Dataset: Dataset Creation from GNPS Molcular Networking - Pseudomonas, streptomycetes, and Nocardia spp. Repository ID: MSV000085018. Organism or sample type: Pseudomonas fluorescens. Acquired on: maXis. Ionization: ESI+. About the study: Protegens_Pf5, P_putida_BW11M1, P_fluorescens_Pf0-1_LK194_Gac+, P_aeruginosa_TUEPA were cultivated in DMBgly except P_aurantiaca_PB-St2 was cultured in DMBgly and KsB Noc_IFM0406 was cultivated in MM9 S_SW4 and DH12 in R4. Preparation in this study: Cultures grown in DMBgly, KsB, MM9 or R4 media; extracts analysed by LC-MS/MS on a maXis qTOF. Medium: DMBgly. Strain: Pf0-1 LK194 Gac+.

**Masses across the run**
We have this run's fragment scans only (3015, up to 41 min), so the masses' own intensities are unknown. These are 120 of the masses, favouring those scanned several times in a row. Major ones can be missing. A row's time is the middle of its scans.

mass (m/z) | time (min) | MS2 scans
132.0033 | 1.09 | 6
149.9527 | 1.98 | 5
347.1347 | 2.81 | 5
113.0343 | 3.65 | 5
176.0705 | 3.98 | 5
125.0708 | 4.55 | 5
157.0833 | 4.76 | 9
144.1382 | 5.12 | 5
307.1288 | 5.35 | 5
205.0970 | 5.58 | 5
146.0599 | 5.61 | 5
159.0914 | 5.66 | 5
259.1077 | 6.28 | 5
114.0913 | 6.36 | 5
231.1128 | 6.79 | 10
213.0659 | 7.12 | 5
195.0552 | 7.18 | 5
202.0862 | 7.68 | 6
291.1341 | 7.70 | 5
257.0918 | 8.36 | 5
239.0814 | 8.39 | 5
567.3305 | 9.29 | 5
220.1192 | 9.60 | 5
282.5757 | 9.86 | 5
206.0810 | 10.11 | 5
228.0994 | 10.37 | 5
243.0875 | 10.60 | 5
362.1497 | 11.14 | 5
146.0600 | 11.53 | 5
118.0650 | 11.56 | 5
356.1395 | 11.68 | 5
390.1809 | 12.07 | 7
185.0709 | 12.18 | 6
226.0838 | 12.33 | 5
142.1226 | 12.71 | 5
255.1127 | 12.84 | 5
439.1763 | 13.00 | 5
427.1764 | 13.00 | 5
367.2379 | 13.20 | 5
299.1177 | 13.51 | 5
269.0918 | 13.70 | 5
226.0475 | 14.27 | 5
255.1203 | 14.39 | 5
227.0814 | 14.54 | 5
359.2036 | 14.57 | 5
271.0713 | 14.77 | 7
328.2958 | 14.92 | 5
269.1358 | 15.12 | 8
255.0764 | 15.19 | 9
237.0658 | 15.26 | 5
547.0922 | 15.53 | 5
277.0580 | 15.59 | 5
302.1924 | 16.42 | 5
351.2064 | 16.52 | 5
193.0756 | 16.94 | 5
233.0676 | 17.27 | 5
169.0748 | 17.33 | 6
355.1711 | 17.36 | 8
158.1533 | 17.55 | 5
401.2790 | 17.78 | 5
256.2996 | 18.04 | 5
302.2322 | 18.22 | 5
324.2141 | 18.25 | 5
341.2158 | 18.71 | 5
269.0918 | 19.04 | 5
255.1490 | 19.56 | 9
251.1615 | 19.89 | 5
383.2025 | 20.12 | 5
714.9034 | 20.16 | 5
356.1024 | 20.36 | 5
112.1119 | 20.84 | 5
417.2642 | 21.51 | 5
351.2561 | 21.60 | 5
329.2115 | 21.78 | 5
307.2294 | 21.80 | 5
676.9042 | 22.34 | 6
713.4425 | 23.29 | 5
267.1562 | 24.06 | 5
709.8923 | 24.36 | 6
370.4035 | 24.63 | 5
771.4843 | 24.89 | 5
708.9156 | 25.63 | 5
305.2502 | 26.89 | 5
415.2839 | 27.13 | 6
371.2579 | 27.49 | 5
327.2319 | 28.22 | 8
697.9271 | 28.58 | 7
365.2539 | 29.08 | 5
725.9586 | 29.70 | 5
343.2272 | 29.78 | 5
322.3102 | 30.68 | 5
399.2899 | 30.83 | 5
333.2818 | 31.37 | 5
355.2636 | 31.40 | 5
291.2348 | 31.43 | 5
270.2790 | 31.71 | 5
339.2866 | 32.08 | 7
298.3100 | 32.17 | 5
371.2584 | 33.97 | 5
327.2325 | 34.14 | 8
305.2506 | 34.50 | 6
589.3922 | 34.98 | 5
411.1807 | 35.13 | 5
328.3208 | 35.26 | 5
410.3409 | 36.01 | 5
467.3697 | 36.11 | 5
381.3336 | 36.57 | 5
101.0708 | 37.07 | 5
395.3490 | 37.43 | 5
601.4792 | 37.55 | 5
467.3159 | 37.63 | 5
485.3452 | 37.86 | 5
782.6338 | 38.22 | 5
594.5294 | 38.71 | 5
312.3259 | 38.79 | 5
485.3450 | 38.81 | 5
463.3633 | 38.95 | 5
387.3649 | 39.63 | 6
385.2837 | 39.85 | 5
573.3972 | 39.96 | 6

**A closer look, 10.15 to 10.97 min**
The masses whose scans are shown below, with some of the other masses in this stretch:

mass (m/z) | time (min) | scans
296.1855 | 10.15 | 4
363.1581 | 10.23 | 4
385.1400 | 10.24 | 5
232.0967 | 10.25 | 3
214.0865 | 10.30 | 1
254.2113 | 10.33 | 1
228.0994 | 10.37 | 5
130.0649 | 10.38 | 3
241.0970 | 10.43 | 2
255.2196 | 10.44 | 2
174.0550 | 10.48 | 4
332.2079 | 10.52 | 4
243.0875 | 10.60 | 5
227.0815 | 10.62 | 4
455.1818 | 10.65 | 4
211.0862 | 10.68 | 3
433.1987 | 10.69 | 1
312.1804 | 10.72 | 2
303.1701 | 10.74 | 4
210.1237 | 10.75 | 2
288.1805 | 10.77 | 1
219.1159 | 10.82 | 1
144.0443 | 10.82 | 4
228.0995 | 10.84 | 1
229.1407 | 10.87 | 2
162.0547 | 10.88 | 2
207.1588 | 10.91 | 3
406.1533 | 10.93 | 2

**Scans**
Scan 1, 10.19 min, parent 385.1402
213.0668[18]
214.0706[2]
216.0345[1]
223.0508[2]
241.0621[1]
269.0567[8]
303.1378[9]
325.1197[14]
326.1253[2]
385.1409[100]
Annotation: Best ion formula, uncertain: C23H22NaO4+. Estimated probability 0.51.
Peak formulas, by exact mass:
- 385.1409 precursor
- 325.1197 C21H18NaO2+
- 303.1378 C21H19O2+
- 269.0567 C17H10NaO2+
- 241.0621 C16H10NaO+

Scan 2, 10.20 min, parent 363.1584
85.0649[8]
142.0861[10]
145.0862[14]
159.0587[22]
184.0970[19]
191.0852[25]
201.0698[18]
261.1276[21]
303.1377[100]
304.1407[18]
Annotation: Losses from the precursor: C2H4O2 to 303.1377. Low-mass fragments fit 145.0862 C7H13O3+, 85.0649 C5H9O+. Candidate ion formulas, none certain: C15H27N2O6S+, score 0.39. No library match.

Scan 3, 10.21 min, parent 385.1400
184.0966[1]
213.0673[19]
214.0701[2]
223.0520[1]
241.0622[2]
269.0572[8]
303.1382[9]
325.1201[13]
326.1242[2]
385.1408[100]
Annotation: Best ion formula, uncertain: C23H22NaO4+. Estimated probability 0.51.
Peak formulas, by exact mass:
- 385.1408 precursor
- 325.1201 C21H18NaO2+
- 303.1382 C21H19O2+
- 269.0572 C17H10NaO2+
- 241.0622 C16H10NaO+

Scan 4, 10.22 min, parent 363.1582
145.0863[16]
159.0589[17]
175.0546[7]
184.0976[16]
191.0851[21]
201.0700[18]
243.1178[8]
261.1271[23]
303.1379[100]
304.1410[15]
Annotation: Losses from the precursor: C2H4O2 to 303.1379. Candidate ion formulas, none certain: C15H27N2O6S+, score 0.54. If right, neutral C15H26N2O6S, [M+H]+. Under C15H27N2O6S+: assigned product ions: 303.1379 C13H23N2O4S+, 261.1271 C11H21N2O3S+, 243.1178 C11H19N2O2S+, 201.0700 C8H13N2O2S+, 184.0976 C9H14NO3+, 159.0589 C6H11N2OS+, 145.0863 C7H13O3+. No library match.

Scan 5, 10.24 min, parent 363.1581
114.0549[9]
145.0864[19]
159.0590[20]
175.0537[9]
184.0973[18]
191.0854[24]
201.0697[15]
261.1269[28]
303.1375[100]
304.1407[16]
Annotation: Losses from the precursor: C2H4O2 to 303.1375. Candidate ion formulas, none certain: C15H27N2O6S+, score 0.54. If right, neutral C15H26N2O6S, [M+H]+. Under C15H27N2O6S+: fragment formulas: 303.1375 C13H23N2O4S+, 261.1269 C11H21N2O3S+, 201.0697 C8H13N2O2S+, 184.0973 C9H14NO3+, 159.0590 C6H11N2OS+, 145.0864 C7H13O3+, 114.0549 C5H8NO2+. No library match.

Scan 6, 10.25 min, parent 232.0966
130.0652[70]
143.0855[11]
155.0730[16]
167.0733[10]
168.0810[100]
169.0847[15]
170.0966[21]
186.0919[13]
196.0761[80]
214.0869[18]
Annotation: Ion C13H14NO3+, likely [M+H]+ of C13H13NO3; structure open. Estimated probability 0.99.
Peak formulas, by exact mass:
- 214.0869 C13H12NO2+
- 196.0761 C13H10NO+
- 186.0919 C12H12NO+
- 170.0966 C12H12N+
- 168.0810 C12H10N+
- 167.0733 C12H9N+•
- 155.0730 C11H9N+•
- 143.0855 C11H11+
- 130.0652 C9H8N+

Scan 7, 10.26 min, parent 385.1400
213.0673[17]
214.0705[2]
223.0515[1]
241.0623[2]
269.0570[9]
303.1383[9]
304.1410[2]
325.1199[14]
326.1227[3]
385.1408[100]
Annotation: Best ion formula, uncertain: C23H22NaO4+. Estimated probability 0.51.
Peak formulas, by exact mass:
- 385.1408 precursor
- 325.1199 C21H18NaO2+
- 303.1383 C21H19O2+
- 269.0570 C17H10NaO2+
- 241.0623 C16H10NaO+

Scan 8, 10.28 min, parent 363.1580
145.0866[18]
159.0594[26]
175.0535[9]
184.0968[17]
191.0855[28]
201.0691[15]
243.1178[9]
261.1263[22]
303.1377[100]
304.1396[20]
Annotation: Losses from the precursor: C2H4O2 to 303.1377. Candidate ion formulas, none certain: C15H27N2O6S+, score 0.74. If right, neutral C15H26N2O6S, [M+H]+. Under C15H27N2O6S+: assigned product ions: 303.1377 C13H23N2O4S+, 261.1263 C11H21N2O3S+, 243.1178 C11H19N2O2S+, 201.0691 C8H13N2O2S+, 184.0968 C9H14NO3+, 175.0535 C6H11N2O2S+, 159.0594 C6H11N2OS+, 145.0866 C7H13O3+. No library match.

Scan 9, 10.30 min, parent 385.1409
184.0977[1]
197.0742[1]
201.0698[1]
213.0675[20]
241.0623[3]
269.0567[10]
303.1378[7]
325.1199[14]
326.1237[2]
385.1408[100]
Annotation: Best ion formula, uncertain: C23H22NaO4+. Estimated probability 0.51.
Peak formulas, by exact mass:
- 385.1408 precursor
- 325.1199 C21H18NaO2+
- 303.1378 C21H19O2+
- 269.0567 C17H10NaO2+
- 241.0623 C16H10NaO+
- 201.0698 C16H9+

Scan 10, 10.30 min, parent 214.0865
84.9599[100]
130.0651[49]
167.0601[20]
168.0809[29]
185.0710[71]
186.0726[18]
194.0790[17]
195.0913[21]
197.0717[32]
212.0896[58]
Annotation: Best ion formula, uncertain: C13H12NO2+. Another ion of the same compound would help confirm this. Some main peaks are unassigned, so the spectrum may be mixed.

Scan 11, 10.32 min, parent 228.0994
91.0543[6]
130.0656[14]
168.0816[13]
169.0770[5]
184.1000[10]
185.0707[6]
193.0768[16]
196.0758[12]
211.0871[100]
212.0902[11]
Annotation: Low-mass fragments fit 130.0656 C9H8N+, 91.0543 C7H7+. No formula scored well. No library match.

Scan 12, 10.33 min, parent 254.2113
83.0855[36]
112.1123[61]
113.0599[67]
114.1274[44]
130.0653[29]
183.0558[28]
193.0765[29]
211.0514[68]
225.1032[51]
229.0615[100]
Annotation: Best ion formula, uncertain: C15H28NO2+. Some main peaks are unassigned, so the spectrum may be mixed.

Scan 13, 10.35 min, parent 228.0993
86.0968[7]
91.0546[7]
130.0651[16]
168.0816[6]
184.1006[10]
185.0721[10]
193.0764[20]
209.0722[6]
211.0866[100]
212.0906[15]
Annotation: Low-mass fragments fit 130.0651 C9H8N+, 91.0546 C7H7+, 86.0968 C5H12N+. No formula scored well. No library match.

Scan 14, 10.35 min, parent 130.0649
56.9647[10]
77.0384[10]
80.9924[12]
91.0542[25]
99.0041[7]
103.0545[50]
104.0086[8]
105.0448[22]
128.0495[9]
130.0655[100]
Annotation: The ion is C9H8N+. Estimated probability 1.00.
Peak formulas, by exact mass:
- 130.0655 precursor
- 103.0545 C8H7+
- 91.0542 C7H7+
- 77.0384 C6H5+

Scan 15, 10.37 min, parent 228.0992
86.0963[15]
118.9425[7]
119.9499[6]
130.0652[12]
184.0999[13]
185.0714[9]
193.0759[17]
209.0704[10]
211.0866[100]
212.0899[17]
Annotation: Low-mass fragments fit 130.0652 C9H8N+, 86.0963 C5H12N+. No formula scored well. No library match.

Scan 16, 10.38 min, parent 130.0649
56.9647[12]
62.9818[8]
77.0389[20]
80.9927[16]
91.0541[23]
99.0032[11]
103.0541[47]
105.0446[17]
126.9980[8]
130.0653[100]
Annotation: The ion is C9H8N+.

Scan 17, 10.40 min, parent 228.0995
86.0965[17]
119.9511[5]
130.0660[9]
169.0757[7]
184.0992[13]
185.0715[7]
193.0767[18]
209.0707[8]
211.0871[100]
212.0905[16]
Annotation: Low-mass fragments fit 130.0660 C9H8N+, 86.0965 C5H12N+. No formula scored well. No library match.

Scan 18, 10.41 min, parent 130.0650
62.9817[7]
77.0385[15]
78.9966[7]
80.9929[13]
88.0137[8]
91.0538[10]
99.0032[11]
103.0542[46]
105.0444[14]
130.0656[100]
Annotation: The ion is C9H8N+.

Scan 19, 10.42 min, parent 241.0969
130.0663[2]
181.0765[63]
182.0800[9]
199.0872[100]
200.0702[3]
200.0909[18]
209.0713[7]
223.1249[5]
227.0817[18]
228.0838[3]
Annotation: Ion C14H13N2O2+, likely [M+H]+ of C14H12N2O2; structure open. Estimated probability 0.95.
Peak formulas, by exact mass:
- 227.0817 C13H11N2O2+
- 209.0713 C13H9N2O+
- 199.0872 C12H11N2O+
- 181.0765 C12H9N2+

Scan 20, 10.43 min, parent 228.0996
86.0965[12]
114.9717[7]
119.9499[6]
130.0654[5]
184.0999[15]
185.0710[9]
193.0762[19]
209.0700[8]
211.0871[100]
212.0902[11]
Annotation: Low-mass fragments fit 130.0654 C9H8N+, 86.0965 C5H12N+. No formula scored well. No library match.

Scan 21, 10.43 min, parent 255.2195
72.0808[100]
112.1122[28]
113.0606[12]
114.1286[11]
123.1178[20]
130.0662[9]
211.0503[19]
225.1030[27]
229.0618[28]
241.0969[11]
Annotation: Low-mass fragments fit 114.1286 C7H16N+, 112.1122 C7H14N+, 72.0808 C4H10N+. No formula scored well. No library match.

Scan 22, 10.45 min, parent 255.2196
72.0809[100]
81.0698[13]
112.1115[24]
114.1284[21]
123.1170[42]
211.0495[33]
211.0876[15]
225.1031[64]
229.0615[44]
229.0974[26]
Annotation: Low-mass fragments fit 114.1284 C7H16N+, 72.0809 C4H10N+. No formula scored well. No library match.

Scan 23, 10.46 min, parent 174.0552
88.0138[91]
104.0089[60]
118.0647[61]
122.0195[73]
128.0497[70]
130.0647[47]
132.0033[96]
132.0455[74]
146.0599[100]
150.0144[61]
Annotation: The ion is C10H8NO2+. Some main peaks are unassigned, so the spectrum may be mixed.

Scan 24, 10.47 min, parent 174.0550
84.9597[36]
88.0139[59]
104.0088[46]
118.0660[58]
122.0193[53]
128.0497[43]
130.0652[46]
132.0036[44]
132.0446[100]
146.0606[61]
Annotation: The ion is C10H8NO2+. Some main peaks are unassigned, so the spectrum may be mixed.

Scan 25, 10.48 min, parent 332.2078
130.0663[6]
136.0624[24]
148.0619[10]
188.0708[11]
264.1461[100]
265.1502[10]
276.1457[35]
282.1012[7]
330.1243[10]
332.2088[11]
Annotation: Best ion formula, uncertain: C17H26N5O2+. Estimated probability 0.67. Likely class: Imidazopyrimidines.
Peak formulas, by exact mass:
- 332.2088 precursor
- 276.1457 C13H18N5O2+
- 264.1461 C12H18N5O2+
- 188.0708 C11H10NO2+
- 148.0619 C6H6N5+
- 136.0624 C5H6N5+
- 130.0663 C9H8N+

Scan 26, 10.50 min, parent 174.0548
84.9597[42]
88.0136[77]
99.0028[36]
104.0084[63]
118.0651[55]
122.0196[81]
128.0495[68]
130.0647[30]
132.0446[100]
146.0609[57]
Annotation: The ion is C10H8NO2+. Some main peaks are unassigned, so the spectrum may be mixed.

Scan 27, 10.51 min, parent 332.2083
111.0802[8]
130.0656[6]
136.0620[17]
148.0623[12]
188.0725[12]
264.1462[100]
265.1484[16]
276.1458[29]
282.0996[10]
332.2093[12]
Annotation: Best ion formula, uncertain: C17H26N5O2+. Estimated probability 0.67. Likely class: Imidazopyrimidines.
Peak formulas, by exact mass:
- 332.2093 precursor
- 276.1458 C13H18N5O2+
- 264.1462 C12H18N5O2+
- 148.0623 C6H6N5+
- 136.0620 C5H6N5+
- 130.0656 C9H8N+
- 111.0802 C7H11O+

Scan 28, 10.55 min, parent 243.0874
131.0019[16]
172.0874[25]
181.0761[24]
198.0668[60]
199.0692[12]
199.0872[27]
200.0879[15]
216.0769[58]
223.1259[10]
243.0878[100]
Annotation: Tentatively lumichrome, Cc1cc2nc3[nH]c(=O)[nH]c(=O)c3nc2cc1C (C12H10N4O2, [M+H]+).

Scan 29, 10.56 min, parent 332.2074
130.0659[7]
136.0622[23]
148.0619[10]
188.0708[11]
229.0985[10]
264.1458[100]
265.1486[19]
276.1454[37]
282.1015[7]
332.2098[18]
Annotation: Best ion formula, uncertain: C17H26N5O2+. Estimated probability 0.67. Likely class: Imidazopyrimidines.
Peak formulas, by exact mass:
- 332.2098 precursor
- 276.1454 C13H18N5O2+
- 264.1458 C12H18N5O2+
- 229.0985 C13H13N2O2+
- 188.0708 C11H10NO2+
- 148.0619 C6H6N5+
- 136.0622 C5H6N5+
- 130.0659 C9H8N+

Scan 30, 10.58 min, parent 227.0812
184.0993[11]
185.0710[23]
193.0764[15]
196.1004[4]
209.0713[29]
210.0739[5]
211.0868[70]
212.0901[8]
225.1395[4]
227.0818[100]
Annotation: Ion C13H11N2O2+, likely [M+H]+ of C13H10N2O2; structure open.

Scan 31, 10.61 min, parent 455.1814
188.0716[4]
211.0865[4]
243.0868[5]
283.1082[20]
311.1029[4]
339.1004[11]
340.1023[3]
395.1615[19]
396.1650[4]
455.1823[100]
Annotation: Losses from the precursor: C2H4O2 to 395.1615. No formula scored well. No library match.

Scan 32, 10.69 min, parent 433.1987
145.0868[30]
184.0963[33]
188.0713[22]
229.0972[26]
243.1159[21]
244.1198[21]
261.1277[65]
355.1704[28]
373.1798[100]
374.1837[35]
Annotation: Losses from the precursor: C2H4O2 to 373.1798. Low-mass fragments fit 145.0868 C7H13O3+. No formula scored well. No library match.

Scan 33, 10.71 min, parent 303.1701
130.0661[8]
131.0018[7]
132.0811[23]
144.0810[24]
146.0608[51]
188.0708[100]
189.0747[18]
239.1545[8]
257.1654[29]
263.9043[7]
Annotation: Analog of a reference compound (CCC(C)C(NC(Cc1c[nH]c2ccccc12)C(=O)O)C(=O)O); mass difference -15.9949, -O. That gives C17H22N2O3 ([M+H]+). The formula is firmer than the structure.
Peak formulas, by exact mass:
- 257.1654 C16H21N2O+
- 188.0708 C11H10NO2+
- 146.0608 C9H8NO+
- 144.0810 C10H10N+
- 132.0811 C9H10N+
- 130.0661 C9H8N+

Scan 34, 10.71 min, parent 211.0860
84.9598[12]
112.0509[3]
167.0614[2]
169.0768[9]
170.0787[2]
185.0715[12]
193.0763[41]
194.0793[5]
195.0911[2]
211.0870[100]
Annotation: The ion is C13H11N2O+. Estimated probability 1.00.
Peak formulas, by exact mass:
- 211.0870 precursor
- 193.0763 C13H9N2+
- 185.0715 C11H9N2O+
- 169.0768 C11H9N2+
- 167.0614 C11H7N2+

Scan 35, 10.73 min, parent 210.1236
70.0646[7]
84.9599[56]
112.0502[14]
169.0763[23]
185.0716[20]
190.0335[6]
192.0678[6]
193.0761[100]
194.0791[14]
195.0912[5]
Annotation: Best ion formula, uncertain: C10H16N3O2+. This scan alone may not settle the call. Some main peaks are unassigned, so the spectrum may be mixed.

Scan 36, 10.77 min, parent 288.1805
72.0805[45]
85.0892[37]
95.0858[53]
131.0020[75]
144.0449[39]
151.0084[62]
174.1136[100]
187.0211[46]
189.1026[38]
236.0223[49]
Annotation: Low-mass fragments fit 174.1136 C8H16NO3+, 95.0858 C7H11+, 72.0805 C4H10N+. No formula scored well. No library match.

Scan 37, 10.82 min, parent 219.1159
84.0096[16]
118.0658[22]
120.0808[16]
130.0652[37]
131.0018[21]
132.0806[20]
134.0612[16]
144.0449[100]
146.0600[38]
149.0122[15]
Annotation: Best ion formula, uncertain: C9H19N2O2S+. This spectrum alone may not be enough to confirm it. Some main peaks are unassigned, so the spectrum may be mixed.

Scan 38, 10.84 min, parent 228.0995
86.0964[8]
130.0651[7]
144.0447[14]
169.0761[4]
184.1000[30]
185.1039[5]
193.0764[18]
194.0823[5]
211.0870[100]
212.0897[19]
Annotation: Low-mass fragments fit 130.0651 C9H8N+, 86.0964 C5H12N+. No formula scored well. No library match.

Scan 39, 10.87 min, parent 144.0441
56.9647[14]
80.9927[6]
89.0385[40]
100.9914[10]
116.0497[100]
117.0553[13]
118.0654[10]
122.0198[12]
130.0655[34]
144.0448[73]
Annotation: The ion is C9H6NO+. Estimated probability 1.00.
Candidates for C9H7NO2 [M+H-H2O]+, with the chance of each:
- Indole-3-carboxylic acid, O=C(O)c1c[nH]c2ccccc12 13%
- none of these 87%
Peak formulas, by exact mass:
- 144.0448 precursor
- 116.0497 C8H6N+
- 89.0385 C7H5+

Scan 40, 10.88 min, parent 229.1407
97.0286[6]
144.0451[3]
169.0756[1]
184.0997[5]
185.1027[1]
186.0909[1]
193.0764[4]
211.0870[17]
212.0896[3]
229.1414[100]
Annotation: The ion is C10H22NaO4+. Another ion of the same compound would help confirm this.

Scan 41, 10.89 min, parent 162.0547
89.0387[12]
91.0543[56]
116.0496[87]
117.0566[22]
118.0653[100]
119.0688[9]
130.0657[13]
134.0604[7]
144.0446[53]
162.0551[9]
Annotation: [M+H]+ of Indole-3-carboxylic acid (C9H7NO2); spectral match. O=C(O)c1c[nH]c2ccccc12. (Indoles and derivatives).
Peak formulas, by exact mass:
- 162.0551 precursor
- 144.0446 C9H6NO+
- 118.0653 C8H8N+
- 117.0566 C8H7N+•
- 116.0496 C8H6N+
- 91.0543 C7H7+
- 89.0387 C7H5+

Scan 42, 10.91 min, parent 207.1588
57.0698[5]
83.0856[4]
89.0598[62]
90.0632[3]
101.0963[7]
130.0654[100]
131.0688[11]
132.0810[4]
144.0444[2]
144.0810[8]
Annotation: The ion is C10H23O4+. Some main peaks are unassigned, so the spectrum may be mixed.

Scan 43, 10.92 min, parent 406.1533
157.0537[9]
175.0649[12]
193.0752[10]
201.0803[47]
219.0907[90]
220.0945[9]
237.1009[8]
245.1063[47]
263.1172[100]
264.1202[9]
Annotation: No formula scored well. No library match.

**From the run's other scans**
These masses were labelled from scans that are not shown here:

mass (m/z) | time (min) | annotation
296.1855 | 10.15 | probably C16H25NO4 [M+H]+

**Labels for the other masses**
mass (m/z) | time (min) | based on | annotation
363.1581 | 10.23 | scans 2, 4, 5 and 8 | no label
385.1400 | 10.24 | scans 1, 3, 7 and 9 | tentatively C23H22NaO4+
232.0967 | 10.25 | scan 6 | probably C13H13NO3 [M+H]+
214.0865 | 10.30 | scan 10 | tentatively C13H12NO2+ (the spectrum may be mixed)
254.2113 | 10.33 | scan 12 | tentatively C15H28NO2+ (the spectrum may be mixed)
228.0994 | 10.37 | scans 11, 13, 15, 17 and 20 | no label
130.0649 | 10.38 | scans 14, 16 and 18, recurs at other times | C9H8N+ (perhaps background, or a peak's tail)
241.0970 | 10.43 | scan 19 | probably C14H12N2O2 [M+H]+
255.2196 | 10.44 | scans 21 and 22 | no label
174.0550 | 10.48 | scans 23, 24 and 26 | probably C10H8NO2+ (the spectrum may be mixed)
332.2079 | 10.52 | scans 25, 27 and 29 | tentatively C17H26N5O2+
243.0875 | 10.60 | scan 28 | tentatively lumichrome, C12H10N4O2 [M+H]+
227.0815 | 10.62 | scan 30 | probably C13H10N2O2 [M+H]+
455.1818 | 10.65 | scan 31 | no label
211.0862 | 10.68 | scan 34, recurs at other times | C13H11N2O+ (perhaps background, or a peak's tail)
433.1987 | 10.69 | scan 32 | no label
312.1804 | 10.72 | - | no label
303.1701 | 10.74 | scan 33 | probably C17H22N2O3 [M+H]+
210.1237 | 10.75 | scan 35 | tentatively C10H16N3O2+ (the spectrum may be mixed)
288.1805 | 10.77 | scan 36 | no label
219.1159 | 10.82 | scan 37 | tentatively C9H19N2O2S+ (the spectrum may be mixed)
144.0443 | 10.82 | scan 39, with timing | probably [M+H-H2O]+ of the molecule that gives 162.0547 (putatively Indole-3-carboxylic acid)
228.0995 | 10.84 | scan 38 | no label
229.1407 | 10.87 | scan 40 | probably C10H22NaO4+
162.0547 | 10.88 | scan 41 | putatively Indole-3-carboxylic acid, C9H7NO2 [M+H]+
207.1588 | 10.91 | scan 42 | probably C10H23O4+ (the spectrum may be mixed)
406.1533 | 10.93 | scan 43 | no label

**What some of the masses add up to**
- At 10.88 min, 2 masses probably come from one molecule, putatively Indole-3-carboxylic acid (C9H7NO2): 162.0547 [M+H]+ and 144.0443 [M+H-H2O]+.